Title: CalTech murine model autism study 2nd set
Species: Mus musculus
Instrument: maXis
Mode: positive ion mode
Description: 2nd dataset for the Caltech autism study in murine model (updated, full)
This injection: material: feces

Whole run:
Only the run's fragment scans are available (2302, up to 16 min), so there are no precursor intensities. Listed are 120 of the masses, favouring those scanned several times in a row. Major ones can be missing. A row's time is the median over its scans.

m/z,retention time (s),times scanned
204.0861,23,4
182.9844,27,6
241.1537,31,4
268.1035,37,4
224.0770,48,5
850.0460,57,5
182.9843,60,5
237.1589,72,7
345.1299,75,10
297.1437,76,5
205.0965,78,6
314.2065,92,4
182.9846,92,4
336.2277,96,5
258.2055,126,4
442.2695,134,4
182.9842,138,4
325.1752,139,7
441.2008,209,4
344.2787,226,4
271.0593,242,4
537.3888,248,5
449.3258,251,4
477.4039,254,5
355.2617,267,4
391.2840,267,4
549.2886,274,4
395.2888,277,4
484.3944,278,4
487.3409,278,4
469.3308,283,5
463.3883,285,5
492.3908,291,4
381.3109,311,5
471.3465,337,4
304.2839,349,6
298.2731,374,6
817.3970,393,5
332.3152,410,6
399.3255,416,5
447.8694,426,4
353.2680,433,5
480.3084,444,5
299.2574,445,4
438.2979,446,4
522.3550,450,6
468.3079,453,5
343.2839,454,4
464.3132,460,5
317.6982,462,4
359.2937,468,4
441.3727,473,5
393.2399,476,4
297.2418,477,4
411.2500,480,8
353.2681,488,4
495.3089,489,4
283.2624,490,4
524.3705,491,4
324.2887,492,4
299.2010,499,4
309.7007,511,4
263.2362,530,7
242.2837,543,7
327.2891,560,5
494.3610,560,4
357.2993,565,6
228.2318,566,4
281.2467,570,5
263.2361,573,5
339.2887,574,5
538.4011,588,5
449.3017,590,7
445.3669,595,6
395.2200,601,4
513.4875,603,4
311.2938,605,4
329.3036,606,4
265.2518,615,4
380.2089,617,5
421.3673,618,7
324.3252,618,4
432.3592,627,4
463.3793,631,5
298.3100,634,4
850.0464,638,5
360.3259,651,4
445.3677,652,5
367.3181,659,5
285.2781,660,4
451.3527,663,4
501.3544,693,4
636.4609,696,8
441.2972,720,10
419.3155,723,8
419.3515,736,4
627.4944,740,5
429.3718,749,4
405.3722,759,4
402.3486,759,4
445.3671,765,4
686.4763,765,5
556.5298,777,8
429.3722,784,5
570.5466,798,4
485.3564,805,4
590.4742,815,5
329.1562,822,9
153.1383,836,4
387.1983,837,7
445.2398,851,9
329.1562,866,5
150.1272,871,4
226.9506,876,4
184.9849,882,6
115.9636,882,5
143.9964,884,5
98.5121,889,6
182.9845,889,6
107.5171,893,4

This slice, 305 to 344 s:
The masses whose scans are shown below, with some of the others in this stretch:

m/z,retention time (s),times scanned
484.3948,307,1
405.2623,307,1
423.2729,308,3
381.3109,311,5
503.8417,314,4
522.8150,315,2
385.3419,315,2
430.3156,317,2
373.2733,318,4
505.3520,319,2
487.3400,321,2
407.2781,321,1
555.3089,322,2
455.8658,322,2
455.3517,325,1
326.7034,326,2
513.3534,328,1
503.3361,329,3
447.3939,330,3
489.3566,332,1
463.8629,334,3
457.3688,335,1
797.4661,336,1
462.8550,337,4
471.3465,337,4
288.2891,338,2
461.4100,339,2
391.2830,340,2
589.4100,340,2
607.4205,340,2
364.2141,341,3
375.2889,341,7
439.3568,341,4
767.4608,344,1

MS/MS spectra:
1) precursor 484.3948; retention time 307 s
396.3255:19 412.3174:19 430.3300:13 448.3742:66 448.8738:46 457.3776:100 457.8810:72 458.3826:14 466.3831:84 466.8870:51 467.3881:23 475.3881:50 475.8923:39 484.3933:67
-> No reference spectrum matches. No confident formula. Neutral losses: H2O to 466.3831.

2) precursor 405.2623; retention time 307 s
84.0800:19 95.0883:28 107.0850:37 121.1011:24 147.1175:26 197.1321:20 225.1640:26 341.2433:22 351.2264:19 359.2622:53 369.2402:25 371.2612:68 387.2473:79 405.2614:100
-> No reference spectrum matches. No confident formula. Neutral losses: 2 H2O to 369.2402, 3 H2O to 351.2264, CH2O2 + H2O to 341.2433. Fragments with one fitting formula: 147.1175 C11H15+, 121.1011 C9H13+, 107.0850 C8H11+, 84.0800 C5H10N+.

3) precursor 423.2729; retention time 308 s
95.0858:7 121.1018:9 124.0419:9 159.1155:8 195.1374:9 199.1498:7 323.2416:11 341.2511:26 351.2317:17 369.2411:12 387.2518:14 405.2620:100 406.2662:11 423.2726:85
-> C24H39O6+; most likely C24H38O6 as [M+H]+. No structure assigned. Confidence 0.86.
Assigned peaks:
95.0858 C7H11+
121.1018 C9H13+
159.1155 C12H15+
195.1374 C12H19O2+
323.2416 C16H35O6+
351.2317 C24H31O2+
369.2411 C24H33O3+
387.2518 C24H35O4+
405.2620 C24H37O5+
423.2726 C24H39O6+ precursor

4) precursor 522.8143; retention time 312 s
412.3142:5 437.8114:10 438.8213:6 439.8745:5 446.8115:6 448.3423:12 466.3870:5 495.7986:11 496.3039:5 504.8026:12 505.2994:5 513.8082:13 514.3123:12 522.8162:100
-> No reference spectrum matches. No confident formula. Neutral losses: H2O to 504.8026, HCN to 495.7986.

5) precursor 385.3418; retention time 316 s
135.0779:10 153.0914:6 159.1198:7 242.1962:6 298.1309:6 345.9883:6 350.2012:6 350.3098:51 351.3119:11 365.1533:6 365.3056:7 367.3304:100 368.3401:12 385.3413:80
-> Tentative composition C22H45N2O3+. Confidence 0.83.
Assigned peaks:
153.0914 C9H13O2+
367.3304 C22H43N2O2+
385.3413 C22H45N2O3+ precursor

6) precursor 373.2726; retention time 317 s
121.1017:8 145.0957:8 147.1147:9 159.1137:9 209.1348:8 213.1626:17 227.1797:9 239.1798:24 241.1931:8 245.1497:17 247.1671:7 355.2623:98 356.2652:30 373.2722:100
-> Tentative composition C24H37O3+. Confidence 0.86. Likely class: Steroids and steroid derivatives.
Assigned peaks:
121.1017 C9H13+
213.1626 C16H21+
227.1797 C17H23+
239.1798 C18H23+
241.1931 C18H25+
247.1671 C16H23O2+
355.2623 C24H35O2+
373.2722 C24H37O3+ precursor

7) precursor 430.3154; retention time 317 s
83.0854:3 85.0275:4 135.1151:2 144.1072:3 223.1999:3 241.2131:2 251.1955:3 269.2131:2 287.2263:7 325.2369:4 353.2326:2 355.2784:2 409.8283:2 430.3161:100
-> Tentative composition C23H44NO6+. This scan alone may not settle the call.

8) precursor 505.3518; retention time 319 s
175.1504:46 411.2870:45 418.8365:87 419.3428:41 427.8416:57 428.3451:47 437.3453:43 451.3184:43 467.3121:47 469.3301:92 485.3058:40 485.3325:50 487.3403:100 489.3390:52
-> Composition C30H49O6+; not identified further.

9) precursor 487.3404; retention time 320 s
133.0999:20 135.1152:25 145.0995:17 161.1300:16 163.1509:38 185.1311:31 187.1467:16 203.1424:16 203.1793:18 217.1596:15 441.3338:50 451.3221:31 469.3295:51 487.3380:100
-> Composition C30H47O5+; not identified further. Confidence 0.90.
Assigned peaks:
133.0999 C10H13+
135.1152 C10H15+
145.0995 C11H13+
185.1311 C14H17+
187.1467 C14H19+
203.1424 C14H19O+
203.1793 C15H23+
441.3338 C29H45O3+
451.3221 C30H43O3+
469.3295 C30H45O4+
487.3380 C30H47O5+ precursor

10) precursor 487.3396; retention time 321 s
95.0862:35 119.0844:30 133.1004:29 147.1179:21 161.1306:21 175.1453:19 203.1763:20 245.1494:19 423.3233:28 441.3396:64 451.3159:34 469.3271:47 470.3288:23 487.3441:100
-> C30H47O5+; most likely C30H46O5 as [M+H]+. No structure assigned. This scan alone may not settle the call. Confidence 0.78.
Assigned peaks:
95.0862 C7H11+
119.0844 C9H11+
133.1004 C10H13+
161.1306 C12H17+
423.3233 C29H43O2+
451.3159 C30H43O3+
469.3271 C30H45O4+
487.3441 C30H47O5+ precursor

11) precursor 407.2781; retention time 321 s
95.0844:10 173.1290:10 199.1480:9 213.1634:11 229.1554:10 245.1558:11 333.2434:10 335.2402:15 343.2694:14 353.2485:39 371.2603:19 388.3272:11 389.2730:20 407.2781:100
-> Composition C24H39O5+; not identified further.

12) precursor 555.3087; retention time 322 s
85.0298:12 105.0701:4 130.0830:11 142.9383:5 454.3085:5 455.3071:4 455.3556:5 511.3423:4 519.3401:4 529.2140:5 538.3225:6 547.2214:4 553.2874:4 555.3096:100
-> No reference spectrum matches. No confident formula. Fragments with one fitting formula: 105.0701 C8H9+.

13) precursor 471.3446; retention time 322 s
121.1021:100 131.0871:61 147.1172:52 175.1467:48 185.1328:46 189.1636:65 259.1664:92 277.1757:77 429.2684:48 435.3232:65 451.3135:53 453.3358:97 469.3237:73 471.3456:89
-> Composition C30H47O4+; not identified further. This scan alone may not settle the call.

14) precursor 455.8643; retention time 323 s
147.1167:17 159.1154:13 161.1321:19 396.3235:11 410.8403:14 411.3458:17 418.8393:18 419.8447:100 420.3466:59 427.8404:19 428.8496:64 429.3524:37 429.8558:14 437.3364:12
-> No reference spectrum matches. No confident formula. Neutral losses: HCN to 428.8496, CH3NO to 410.8403. Fragments with one fitting formula: 161.1321 C12H17+, 147.1167 C11H15+.

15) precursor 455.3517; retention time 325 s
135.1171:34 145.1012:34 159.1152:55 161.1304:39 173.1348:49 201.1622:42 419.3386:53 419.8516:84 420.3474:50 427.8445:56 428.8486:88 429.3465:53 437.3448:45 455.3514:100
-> Composition C30H47O3+; not identified further. Some main peaks are unassigned, so the spectrum may be mixed.

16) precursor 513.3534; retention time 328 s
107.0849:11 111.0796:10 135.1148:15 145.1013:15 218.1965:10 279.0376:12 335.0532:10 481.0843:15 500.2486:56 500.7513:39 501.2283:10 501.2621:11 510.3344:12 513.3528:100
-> Tentative composition C30H50NaO5+. This ion alone may not settle the call.

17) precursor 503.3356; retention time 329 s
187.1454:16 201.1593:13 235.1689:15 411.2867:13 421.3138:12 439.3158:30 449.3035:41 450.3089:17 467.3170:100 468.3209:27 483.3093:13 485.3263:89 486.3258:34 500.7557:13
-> C30H47O6+; most likely C30H46O6 as [M+H]+. No structure assigned. Confidence 0.84. Likely class: Prenol lipids.
Assigned peaks:
235.1689 C15H23O2+
411.2867 C27H39O3+
439.3158 C29H43O3+
449.3035 C30H41O3+
467.3170 C30H43O4+
485.3263 C30H45O5+

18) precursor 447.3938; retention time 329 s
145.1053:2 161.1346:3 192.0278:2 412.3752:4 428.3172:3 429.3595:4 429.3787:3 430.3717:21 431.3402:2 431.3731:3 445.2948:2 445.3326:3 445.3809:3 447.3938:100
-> Tentative composition C28H51N2O2+.

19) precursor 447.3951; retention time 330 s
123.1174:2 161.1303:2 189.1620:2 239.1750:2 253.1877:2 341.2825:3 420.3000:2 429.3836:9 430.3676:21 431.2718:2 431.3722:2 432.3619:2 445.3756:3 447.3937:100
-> Composition C28H51N2O2+; not identified further. Confidence 0.96.
Assigned peaks:
123.1174 C9H15+
189.1620 C14H21+
239.1750 C13H23N2O2+
429.3836 C28H49N2O+
430.3676 C28H48NO2+
447.3937 C28H51N2O2+ precursor

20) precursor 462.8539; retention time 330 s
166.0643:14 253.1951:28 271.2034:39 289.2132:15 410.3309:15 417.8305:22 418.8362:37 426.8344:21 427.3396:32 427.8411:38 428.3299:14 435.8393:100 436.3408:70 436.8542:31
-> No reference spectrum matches. No confident formula. Neutral losses: HCN to 435.8393, CH3NO to 417.8305.

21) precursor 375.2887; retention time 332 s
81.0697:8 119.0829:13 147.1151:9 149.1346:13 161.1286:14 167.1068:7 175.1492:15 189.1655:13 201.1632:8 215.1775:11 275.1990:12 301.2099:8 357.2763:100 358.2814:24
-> Composition C24H39O3+; not identified further. Confidence 0.99. Likely class: Steroids and steroid derivatives.
Assigned peaks:
81.0697 C6H9+
147.1151 C11H15+
167.1068 C10H15O2+
201.1632 C15H21+
215.1775 C16H23+
275.1990 C18H27O2+
357.2763 C24H37O2+

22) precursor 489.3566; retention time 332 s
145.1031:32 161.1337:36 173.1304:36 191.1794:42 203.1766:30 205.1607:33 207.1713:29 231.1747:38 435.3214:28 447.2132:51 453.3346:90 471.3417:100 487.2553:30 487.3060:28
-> Composition C30H49O5+; not identified further.

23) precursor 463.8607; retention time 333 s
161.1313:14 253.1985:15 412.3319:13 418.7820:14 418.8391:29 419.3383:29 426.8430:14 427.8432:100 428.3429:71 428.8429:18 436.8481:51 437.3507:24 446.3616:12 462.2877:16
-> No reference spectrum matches. No confident formula. Neutral losses: HCN to 436.8481, CH3NO to 418.8391.

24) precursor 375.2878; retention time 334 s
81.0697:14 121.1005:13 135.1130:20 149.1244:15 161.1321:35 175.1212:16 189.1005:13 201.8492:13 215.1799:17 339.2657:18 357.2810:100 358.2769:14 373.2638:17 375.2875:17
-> Tentative composition C24H39O3+.

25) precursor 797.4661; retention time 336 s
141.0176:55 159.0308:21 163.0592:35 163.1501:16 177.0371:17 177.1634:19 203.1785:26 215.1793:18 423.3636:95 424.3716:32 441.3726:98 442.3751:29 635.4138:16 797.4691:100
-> [M+H]+ of C42H68O14; a weak lead is Soyasaponin III, CC1(C)CC(O)C2(C)CCC3(C)C(=CCC4C5(C)CCC(OC6OC(C(=O)O)C(O)C(O)C6OC6OC(CO)C(O)C(O)C6O)C(C)(CO)C5CCC43C)C2C1 or something close to it. Confidence 0.51.
Assigned peaks:
141.0176 C6H5O4+
163.0592 C6H11O5+
177.1634 C13H21+
203.1785 C15H23+
215.1793 C16H23+
423.3636 C30H47O+
424.3716 C30H48O+•
441.3726 C30H49O2+
635.4138 C36H59O9+
797.4691 C42H69O14+ precursor
Structure candidates for C42H68O14 [M+H]+, most likely first:
35% Soyasaponin III, CC1(C)CC(O)C2(C)CCC3(C)C(=CCC4C5(C)CCC(OC6OC(C(=O)O)C(O)C(O)C6OC6OC(CO)C(O)C(O)C6O)C(C)(CO)C5CCC43C)C2C1
12% CC1(C)CC2C3=CCC4C5(C)CCC(OC6OC(C(=O)O)C(O)C(O)C6OC6OC(CO)C(O)C(O)C6O)C(C)(CO)C5CCC4(C)C3(C)CCC2(C)CC1O
53% not listed

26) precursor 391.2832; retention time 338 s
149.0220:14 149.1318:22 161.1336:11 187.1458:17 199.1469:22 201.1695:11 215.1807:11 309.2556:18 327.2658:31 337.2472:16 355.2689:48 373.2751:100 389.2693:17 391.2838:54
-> Composition C24H39O4+; not identified further. Confidence 0.98. Likely class: Steroids and steroid derivatives.
Assigned peaks:
149.0220 C8H5O3+
149.1318 C11H17+
199.1469 C15H19+
309.2556 C23H33+
327.2658 C23H35O+
373.2751 C24H37O3+
391.2838 C24H39O4+ precursor

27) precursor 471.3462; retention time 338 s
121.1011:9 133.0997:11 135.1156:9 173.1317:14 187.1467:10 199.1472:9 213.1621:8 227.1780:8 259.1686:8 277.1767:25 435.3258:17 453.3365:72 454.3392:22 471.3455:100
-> Composition C30H47O4+; not identified further. Confidence 0.99.
Assigned peaks:
121.1011 C9H13+
133.0997 C10H13+
135.1156 C10H15+
173.1317 C13H17+
187.1467 C14H19+
199.1472 C15H19+
213.1621 C16H21+
227.1780 C17H23+
259.1686 C17H23O2+
277.1767 C17H25O3+
435.3258 C30H43O2+
453.3365 C30H45O3+
471.3455 C30H47O4+ precursor

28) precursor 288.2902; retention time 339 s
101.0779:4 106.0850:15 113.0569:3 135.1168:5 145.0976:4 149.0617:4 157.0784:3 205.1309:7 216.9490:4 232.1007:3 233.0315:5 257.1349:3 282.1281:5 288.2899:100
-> Composition C17H38NO2+; not identified further.

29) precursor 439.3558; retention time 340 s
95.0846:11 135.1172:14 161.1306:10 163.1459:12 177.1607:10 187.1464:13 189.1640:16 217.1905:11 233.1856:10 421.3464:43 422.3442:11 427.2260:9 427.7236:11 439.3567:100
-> Tentative composition C30H47O2+.

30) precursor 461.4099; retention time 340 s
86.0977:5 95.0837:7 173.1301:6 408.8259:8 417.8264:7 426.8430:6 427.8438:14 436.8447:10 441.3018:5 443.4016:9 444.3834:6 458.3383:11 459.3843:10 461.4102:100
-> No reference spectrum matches. No confident formula. Neutral losses: NH3 to 444.3834.

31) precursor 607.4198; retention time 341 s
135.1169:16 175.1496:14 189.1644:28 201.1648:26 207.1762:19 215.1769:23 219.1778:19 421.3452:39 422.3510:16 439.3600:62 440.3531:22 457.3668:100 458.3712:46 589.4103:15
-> Tentative composition C35H59O8+. This ion alone may not settle the call.

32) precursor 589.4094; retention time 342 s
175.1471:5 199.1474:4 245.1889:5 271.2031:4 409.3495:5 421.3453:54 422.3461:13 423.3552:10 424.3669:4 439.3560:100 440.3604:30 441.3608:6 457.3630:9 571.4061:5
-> C35H57O7+; most likely C35H56O7 as [M+H]+. No structure assigned. Confidence 0.74.
Assigned peaks:
175.1471 C13H19+
199.1474 C15H19+
245.1889 C17H25O+
421.3453 C30H45O+
439.3560 C30H47O2+
457.3630 C30H49O3+

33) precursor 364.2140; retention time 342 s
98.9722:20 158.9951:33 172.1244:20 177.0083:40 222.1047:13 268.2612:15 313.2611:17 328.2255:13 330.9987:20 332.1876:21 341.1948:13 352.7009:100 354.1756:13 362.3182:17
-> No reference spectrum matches. No confident formula. Neutral losses: CH4O to 332.1876.

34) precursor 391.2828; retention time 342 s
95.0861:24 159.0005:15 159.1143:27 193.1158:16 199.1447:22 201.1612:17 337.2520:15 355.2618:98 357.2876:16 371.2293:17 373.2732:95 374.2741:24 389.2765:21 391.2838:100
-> Composition C24H39O4+; not identified further.

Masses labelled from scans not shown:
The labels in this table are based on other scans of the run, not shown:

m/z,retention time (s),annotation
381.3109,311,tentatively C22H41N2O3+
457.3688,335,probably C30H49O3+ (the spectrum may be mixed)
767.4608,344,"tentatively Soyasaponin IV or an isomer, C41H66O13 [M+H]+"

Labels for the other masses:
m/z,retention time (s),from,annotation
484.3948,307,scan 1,not assigned
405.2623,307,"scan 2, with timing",probably [M+H-H2O]+ of the molecule that gives 423.2729 (C24H38O6)
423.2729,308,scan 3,probably C24H38O6 [M+H]+
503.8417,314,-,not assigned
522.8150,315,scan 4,not assigned
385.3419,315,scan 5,tentatively C22H45N2O3+
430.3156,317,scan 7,tentatively C23H44NO6+
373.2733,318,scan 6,tentatively C24H37O3+
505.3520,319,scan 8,probably C30H49O6+
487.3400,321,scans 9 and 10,probably C30H46O5 [M+H]+
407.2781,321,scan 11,probably C24H39O5+
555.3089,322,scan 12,not assigned
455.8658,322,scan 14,not assigned
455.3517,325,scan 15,probably C30H47O3+ (the spectrum may be mixed)
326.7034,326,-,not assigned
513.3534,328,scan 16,tentatively C30H50NaO5+
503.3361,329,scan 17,probably C30H46O6 [M+H]+
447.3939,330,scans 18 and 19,tentatively C28H51N2O2+
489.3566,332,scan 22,probably C30H49O5+
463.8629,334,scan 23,not assigned
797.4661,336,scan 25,"tentatively Soyasaponin III or an isomer, C42H68O14 [M+H]+"
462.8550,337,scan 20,not assigned
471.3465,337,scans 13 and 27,probably C30H47O4+
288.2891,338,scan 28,probably C17H38NO2+
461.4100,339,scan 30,not assigned
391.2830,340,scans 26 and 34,C24H39O4+
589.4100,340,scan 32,probably C35H56O7 [M+H]+
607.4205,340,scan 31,tentatively C35H59O8+
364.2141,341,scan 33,not assigned
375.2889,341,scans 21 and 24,C24H39O3+
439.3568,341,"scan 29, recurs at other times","tentatively C30H47O2+ (perhaps background, or a peak's tail)"

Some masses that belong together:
- At 308 s, 2 masses probably come from one molecule, C24H38O6: 423.2729 [M+H]+ and 405.2623 [M+H-H2O]+.